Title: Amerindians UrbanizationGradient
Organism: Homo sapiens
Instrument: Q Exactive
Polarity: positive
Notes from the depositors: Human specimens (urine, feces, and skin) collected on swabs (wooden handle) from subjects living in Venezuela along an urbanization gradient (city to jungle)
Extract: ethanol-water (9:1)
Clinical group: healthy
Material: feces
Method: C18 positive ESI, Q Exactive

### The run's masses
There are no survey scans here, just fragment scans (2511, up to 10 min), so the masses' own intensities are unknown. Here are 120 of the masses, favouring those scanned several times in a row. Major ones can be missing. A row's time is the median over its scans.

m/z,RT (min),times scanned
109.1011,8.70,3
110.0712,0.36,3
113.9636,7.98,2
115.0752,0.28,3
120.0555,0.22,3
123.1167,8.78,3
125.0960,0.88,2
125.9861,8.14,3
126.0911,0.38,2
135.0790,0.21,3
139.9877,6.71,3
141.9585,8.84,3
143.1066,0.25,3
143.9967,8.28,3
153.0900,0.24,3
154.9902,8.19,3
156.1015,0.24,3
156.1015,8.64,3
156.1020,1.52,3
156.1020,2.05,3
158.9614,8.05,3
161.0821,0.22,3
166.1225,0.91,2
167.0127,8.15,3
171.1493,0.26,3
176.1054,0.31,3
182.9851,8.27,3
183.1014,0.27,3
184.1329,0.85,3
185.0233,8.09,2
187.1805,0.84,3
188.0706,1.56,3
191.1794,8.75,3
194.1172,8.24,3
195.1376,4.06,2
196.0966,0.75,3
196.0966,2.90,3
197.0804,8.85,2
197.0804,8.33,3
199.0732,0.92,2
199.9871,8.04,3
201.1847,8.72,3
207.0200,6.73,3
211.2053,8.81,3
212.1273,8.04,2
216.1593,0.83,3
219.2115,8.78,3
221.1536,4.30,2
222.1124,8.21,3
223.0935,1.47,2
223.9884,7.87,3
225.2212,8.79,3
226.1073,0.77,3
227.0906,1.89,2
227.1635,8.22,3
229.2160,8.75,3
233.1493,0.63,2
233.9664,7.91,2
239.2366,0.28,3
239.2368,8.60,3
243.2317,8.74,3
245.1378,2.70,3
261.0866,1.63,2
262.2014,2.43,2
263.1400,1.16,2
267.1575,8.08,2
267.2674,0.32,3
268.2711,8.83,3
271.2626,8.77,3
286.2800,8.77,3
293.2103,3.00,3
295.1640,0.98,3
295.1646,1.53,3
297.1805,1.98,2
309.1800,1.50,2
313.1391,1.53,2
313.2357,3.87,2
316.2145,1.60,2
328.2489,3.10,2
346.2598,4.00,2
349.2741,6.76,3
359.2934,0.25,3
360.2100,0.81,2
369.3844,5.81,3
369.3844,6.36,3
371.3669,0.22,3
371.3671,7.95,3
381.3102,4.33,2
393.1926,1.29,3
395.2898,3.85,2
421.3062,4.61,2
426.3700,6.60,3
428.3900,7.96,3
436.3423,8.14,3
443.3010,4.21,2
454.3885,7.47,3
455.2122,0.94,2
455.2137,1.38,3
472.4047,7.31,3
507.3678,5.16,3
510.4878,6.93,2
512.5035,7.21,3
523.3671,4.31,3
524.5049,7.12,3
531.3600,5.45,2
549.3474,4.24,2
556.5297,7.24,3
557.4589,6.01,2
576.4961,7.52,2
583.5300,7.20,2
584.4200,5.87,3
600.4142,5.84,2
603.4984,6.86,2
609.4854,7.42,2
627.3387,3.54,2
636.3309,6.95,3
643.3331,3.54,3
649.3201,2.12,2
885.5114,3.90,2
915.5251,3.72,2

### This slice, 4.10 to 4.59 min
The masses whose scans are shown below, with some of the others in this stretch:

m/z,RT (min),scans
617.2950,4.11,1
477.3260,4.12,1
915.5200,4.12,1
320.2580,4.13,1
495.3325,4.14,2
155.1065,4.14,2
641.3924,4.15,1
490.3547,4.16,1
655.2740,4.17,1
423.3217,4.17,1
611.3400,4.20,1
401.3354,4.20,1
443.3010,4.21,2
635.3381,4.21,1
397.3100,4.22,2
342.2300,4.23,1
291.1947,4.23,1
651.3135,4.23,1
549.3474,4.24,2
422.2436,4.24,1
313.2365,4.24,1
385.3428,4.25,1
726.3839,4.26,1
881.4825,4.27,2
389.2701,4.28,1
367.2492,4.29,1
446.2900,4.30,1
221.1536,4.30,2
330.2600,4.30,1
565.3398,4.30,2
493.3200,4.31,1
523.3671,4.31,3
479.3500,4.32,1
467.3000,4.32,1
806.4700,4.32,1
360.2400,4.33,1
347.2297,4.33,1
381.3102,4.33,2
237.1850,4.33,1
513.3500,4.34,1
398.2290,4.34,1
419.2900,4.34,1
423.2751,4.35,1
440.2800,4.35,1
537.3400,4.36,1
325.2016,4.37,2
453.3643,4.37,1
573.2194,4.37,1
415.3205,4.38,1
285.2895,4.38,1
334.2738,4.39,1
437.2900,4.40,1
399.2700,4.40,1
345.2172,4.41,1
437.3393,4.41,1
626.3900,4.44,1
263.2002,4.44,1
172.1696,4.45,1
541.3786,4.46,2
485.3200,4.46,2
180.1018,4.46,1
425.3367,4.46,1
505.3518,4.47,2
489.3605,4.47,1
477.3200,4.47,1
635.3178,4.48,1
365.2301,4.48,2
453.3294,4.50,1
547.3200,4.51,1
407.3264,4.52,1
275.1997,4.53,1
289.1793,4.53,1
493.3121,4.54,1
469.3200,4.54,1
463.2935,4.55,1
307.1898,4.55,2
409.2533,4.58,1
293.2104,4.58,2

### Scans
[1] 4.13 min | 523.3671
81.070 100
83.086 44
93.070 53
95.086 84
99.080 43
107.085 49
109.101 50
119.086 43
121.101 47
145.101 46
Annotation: Low-mass fragments fit 109.101 C8H13+, 107.085 C8H11+, 95.086 C7H11+, 93.070 C7H9+, 81.070 C6H9+. No confident formula. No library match.

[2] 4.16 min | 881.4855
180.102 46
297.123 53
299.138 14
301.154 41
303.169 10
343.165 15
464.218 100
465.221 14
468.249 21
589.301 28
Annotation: No confident formula. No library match.

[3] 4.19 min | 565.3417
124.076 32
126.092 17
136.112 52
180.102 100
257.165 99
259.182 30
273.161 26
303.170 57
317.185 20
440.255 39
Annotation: Best ion formula, uncertain: C32H45N4O5+. Another ion of the same compound would help confirm this.

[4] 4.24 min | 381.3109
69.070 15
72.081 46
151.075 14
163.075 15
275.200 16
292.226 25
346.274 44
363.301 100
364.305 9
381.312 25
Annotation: Assigned ions: 363.301 C22H39N2O2+, 346.274 C22H36NO2+, 292.226 C18H30NO2+, 72.081 C4H10N+. C22H41N2O3+; most likely C22H40N2O3 as [M+H]+. No structure assigned.

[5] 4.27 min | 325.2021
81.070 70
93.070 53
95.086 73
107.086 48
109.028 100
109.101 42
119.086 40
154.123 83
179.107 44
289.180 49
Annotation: Fragment formulas: 109.028 C6H5O2+, 95.086 C7H11+, 93.070 C7H9+, 81.070 C6H9+. Ion formula C18H29O5+; adduct and structure open.

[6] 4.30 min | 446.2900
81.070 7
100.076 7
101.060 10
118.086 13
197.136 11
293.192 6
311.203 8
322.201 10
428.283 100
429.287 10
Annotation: Best ion formula, uncertain: C26H40NO5+. Another ion of the same compound would help confirm this.

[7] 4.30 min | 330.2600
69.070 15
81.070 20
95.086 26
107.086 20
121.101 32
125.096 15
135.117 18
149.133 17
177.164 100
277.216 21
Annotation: Low-mass fragments fit 107.086 C8H11+, 95.086 C7H11+, 81.070 C6H9+, 69.070 C5H9+. No confident formula. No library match.

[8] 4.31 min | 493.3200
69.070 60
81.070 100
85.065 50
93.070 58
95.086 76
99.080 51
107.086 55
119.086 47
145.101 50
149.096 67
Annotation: Low-mass fragments fit 107.086 C8H11+, 95.086 C7H11+, 93.070 C7H9+, 81.070 C6H9+, 69.070 C5H9+. Tentative formulas, best first: C25H49O7S+ 0.30. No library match.

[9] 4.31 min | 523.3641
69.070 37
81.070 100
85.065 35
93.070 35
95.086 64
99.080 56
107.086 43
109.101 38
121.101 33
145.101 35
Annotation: Low-mass fragments fit 109.101 C8H13+, 107.086 C8H11+, 95.086 C7H11+, 81.070 C6H9+, 69.070 C5H9+. No confident formula. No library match.

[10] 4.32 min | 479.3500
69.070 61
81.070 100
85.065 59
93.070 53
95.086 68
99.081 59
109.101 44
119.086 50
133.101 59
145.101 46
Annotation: Low-mass fragments fit 133.101 C10H13+, 95.086 C7H11+, 93.070 C7H9+, 81.070 C6H9+, 69.070 C5H9+. Tentative formulas, best first: C32H47O3+ 0.49; C25H52O6P+ 0.21; C27H47N2O5+ 0.09. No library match.

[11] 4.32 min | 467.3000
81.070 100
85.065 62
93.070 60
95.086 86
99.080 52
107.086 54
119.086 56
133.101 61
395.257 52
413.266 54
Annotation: Fragment formulas: 95.086 C7H11+, 85.065 C5H9O+, 81.070 C6H9+. Best ion formula, uncertain: C26H43O7+.

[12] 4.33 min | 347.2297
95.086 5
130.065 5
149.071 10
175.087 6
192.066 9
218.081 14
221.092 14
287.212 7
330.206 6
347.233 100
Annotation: Fragment formulas: 221.092 C11H13N2O3+, 218.081 C12H12NO3+, 149.071 C8H9N2O+. C20H31N2O3+; most likely C20H30N2O3 as [M+H]+. No structure assigned.

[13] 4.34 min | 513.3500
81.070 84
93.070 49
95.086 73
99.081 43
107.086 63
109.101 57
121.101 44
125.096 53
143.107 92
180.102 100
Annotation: Low-mass fragments fit 109.101 C8H13+, 107.086 C8H11+, 95.086 C7H11+, 93.070 C7H9+, 81.070 C6H9+. No confident formula. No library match.

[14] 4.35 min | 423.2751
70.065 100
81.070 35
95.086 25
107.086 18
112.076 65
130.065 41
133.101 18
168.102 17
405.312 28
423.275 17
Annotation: Low-mass fragments fit 130.065 C9H8N+, 107.086 C8H11+, 95.086 C7H11+, 81.070 C6H9+, 70.065 C4H8N+. Tentative formulas, best first: C25H35N4O2+ 0.13. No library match.

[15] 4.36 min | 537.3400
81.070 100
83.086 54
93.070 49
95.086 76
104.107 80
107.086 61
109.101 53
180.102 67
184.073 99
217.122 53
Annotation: Low-mass fragments fit 107.086 C8H11+, 104.107 C5H14NO+, 95.086 C7H11+, 83.086 C6H11+, 81.070 C6H9+. No confident formula. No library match.

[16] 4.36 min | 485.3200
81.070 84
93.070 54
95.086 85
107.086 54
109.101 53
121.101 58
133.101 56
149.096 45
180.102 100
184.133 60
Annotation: Best ion formula, uncertain: C28H46NaO5+. Another ion of the same compound would help confirm this.

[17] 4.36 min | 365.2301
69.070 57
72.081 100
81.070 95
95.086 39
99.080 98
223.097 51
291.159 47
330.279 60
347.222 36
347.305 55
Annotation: Neutral losses: H2O to 347.222. Low-mass fragments fit 95.086 C7H11+, 81.070 C6H9+, 72.081 C4H10N+, 69.070 C5H9+. No confident formula. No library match.

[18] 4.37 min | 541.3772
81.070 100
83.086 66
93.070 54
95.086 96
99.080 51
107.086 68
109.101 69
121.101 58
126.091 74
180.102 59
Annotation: Low-mass fragments fit 109.101 C8H13+, 107.086 C8H11+, 95.086 C7H11+, 83.086 C6H11+, 81.070 C6H9+. No confident formula. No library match.

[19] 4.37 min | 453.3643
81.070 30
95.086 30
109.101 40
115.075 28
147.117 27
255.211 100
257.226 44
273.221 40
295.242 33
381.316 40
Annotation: Low-mass fragments fit 147.117 C11H15+, 109.101 C8H13+, 95.086 C7H11+, 81.070 C6H9+. No confident formula. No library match.

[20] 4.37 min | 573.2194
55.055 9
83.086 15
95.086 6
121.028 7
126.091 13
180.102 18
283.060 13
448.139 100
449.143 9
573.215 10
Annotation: Low-mass fragments fit 95.086 C7H11+, 83.086 C6H11+, 55.055 C4H7+. No confident formula. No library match.

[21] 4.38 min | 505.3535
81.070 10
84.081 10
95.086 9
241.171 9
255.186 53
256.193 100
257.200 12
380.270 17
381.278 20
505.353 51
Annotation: Low-mass fragments fit 95.086 C7H11+, 84.081 C5H10N+, 81.070 C6H9+. No confident formula. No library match.

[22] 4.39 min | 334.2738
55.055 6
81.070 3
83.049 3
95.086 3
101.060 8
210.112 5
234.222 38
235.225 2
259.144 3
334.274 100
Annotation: Fragment formulas: 234.222 C16H28N+, 101.060 C5H9O2+. C21H36NO2+; most likely C21H35NO2 as [M+H]+. No structure assigned.

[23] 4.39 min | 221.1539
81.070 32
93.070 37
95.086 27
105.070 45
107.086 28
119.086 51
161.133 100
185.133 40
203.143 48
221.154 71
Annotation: Assigned product ions: 161.133 C12H17+, 119.086 C9H11+. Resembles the [M+H-H2O]+ spectrum of Walleminone (C=C1CC(O)C(O)C(C)C(=O)CC2C1CC2(C)C, m/z 235.1693); the precursor differs by -CH2. 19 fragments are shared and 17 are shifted. That gives C14H21O2+. The formula is firmer than the structure.

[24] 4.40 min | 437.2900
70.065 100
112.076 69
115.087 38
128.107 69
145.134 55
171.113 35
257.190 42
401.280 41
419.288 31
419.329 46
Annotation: Low-mass fragments fit 115.087 C5H11N2O+, 70.065 C4H8N+. Tentative formulas, best first: C26H37N4O2+ 0.09. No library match.

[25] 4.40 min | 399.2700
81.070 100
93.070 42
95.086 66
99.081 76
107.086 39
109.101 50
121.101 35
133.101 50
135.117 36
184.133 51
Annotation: Low-mass fragments fit 133.101 C10H13+, 109.101 C8H13+, 95.086 C7H11+, 93.070 C7H9+, 81.070 C6H9+. No confident formula. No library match.

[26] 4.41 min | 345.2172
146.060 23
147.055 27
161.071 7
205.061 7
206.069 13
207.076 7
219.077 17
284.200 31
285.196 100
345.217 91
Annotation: Neutral losses: C2H4O2 to 285.196. Fragments: 285.196 C18H25N2O+, 284.200 C19H26NO+, 219.077 C11H11N2O3+, 205.061 C10H9N2O3+, 147.055 C8H7N2O+, 146.060 C9H8NO+. C20H29N2O3+; most likely C20H28N2O3 as [M+H]+. No structure assigned.

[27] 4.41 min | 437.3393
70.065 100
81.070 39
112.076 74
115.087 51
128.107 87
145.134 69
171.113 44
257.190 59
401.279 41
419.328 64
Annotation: Neutral losses: H2O to 419.328. Fragments: 128.107 C7H14NO+, 70.065 C4H8N+. C25H45N2O4+; most likely C25H44N2O4 as [M+H]+. No structure assigned.

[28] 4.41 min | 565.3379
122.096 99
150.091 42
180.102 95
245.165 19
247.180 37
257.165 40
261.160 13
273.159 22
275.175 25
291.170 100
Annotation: Assigned ions: 291.170 C16H23N2O3+, 122.096 C8H12N+. Best ion formula, uncertain: C32H45N4O5+.

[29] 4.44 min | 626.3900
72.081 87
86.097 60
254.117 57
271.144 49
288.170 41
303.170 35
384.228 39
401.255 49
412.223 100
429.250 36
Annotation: Best ion formula, uncertain: C33H56NO10+. Another ion of the same compound would help confirm this.

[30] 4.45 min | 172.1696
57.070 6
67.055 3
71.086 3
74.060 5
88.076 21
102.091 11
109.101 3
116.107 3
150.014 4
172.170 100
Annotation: Neutral losses: C4H8 to 116.107. Peaks explained: 102.091 C5H12NO+, 88.076 C4H10NO+, 57.070 C4H9+. Likely Decanamide, CCCCCCCCCC(N)=O (C10H21NO, [M+H]+). Class: Fatty Acyls.
Structure candidates for C10H21NO [M+H]+, most likely first: 0.71 Decanamide, CCCCCCCCCC(N)=O; 0.29 other

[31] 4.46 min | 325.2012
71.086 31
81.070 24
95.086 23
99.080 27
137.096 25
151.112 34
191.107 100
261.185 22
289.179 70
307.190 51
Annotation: Fragments: 307.190 C18H27O4+, 289.179 C18H25O3+, 191.107 C12H15O2+. Ion formula C18H29O5+; adduct and structure open.

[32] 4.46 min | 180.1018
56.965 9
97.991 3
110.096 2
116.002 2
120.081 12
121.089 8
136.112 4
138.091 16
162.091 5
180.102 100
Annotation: Fragments: 138.091 C8H12NO+, 120.081 C8H10N+. Ion formula C10H14NO2+; adduct and structure open.

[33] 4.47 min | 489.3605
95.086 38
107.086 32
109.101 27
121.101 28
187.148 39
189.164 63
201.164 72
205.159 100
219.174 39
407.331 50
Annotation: Peaks explained: 205.159 C14H21O+, 201.164 C15H21+. euscaphic acid, CC1CCC2(C(=O)O)CCC3(C)C(=CCC4C5(C)CC(O)C(O)C(C)(C)C5CCC43C)C2C1(C)O or a close isomer (C30H48O5, [M+H]+). Class: Prenol lipids.
Structure candidates for C30H48O5 [M+H]+, most likely first: 0.48 euscaphic acid, CC1CCC2(C(=O)O)CCC3(C)C(=CCC4C5(C)CC(O)C(O)C(C)(C)C5CCC43C)C2C1(C)O; 0.07 arjunic acid, CC1(C)CCC2(C(=O)O)CCC3(C)C(=CCC4C5(C)CC(O)C(O)C(C)(C)C5CCC43C)C2C1O; 0.04 CC(C(=O)O)C1(O)CCC2C3=CCC4C5(C)CC(O)C(O)C(C)(C)C5CCC4(C)C3(C)CCC21C; 0.04 CC1(C)CCC2(C(=O)O)CCC3(C)C(=CCC4C5(C)CC(O)C(O)C(C)(C)C5CCC43C)C2(O)C1; 0.37 other

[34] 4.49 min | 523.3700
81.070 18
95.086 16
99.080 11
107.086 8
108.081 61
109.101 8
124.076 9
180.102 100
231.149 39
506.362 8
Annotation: Low-mass fragments fit 109.101 C8H13+, 108.081 C7H10N+, 107.086 C8H11+, 95.086 C7H11+, 81.070 C6H9+. No confident formula. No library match.

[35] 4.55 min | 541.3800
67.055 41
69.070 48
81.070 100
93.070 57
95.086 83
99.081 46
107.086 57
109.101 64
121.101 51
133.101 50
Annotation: Low-mass fragments fit 109.101 C8H13+, 107.086 C8H11+, 95.086 C7H11+, 93.070 C7H9+, 81.070 C6H9+. No confident formula. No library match.

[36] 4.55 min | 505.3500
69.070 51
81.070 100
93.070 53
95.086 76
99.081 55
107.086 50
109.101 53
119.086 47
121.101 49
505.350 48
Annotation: Assigned product ions: 109.101 C8H13+, 95.086 C7H11+, 93.070 C7H9+, 81.070 C6H9+. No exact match. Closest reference: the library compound, CC(C(O)C=CC(C)(C)O)C1CCC2(C)C3C(=O)C=C4C(CCC(O)C4(C)C)C3(C)CCC12C ([M+H]+ 473.3625), shifted by +31.9898 (+O2). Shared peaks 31, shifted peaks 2. So [M+H]+ of C30H48O6. Suggests two more oxygens. The formula is firmer than the structure.

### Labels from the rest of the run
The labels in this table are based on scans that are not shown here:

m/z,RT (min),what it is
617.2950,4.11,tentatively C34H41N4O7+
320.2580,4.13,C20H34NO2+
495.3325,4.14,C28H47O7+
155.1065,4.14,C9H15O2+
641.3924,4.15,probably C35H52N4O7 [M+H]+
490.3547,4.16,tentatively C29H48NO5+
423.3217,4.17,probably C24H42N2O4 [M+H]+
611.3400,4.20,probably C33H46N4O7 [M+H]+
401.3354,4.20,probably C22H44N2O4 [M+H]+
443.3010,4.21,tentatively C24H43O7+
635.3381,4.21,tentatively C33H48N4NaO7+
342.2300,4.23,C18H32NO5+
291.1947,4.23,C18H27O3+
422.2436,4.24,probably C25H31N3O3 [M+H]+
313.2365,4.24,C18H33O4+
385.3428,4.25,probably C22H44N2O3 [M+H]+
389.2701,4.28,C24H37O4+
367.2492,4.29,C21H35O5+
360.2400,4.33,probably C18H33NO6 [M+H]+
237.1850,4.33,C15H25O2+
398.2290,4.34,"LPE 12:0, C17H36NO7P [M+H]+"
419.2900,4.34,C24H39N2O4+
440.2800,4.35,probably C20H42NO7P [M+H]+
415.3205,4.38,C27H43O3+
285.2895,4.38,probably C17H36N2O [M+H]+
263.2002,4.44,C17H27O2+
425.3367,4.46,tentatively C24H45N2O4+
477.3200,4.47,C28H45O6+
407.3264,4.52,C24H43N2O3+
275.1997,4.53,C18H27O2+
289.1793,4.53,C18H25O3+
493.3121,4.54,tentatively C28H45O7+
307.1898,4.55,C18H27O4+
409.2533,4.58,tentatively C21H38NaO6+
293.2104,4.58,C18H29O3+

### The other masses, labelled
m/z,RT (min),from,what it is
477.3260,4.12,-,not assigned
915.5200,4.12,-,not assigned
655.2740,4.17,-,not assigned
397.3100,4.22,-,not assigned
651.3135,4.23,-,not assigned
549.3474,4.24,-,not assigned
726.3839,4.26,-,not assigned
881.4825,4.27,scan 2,not assigned
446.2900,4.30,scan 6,tentatively C26H40NO5+
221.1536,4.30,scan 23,C14H21O2+
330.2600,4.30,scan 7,not assigned
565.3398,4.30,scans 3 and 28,tentatively C32H45N4O5+
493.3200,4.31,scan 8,not assigned
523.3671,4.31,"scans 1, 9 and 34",not assigned
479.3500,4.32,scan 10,not assigned
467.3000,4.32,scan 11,tentatively C26H43O7+
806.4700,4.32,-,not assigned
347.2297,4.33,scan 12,probably C20H30N2O3 [M+H]+
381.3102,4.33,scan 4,probably C22H40N2O3 [M+H]+
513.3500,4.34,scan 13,not assigned
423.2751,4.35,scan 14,not assigned
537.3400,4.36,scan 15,not assigned
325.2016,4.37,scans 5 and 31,C18H29O5+
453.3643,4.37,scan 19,not assigned
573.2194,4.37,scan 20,not assigned
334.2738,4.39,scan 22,probably C21H35NO2 [M+H]+
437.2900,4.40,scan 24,not assigned
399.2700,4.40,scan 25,not assigned
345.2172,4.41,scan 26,probably C20H28N2O3 [M+H]+
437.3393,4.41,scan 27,probably C25H44N2O4 [M+H]+
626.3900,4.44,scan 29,tentatively C33H56NO10+
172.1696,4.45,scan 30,"likely Decanamide, C10H21NO [M+H]+"
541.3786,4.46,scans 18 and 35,not assigned
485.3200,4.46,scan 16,tentatively C28H46NaO5+
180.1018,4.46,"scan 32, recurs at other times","C10H14NO2+ (perhaps background, or a peak's tail)"
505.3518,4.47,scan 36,probably C30H48O6 [M+H]+
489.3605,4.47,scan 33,"euscaphic acid or an isomer, C30H48O5 [M+H]+"
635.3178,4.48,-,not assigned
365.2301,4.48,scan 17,not assigned
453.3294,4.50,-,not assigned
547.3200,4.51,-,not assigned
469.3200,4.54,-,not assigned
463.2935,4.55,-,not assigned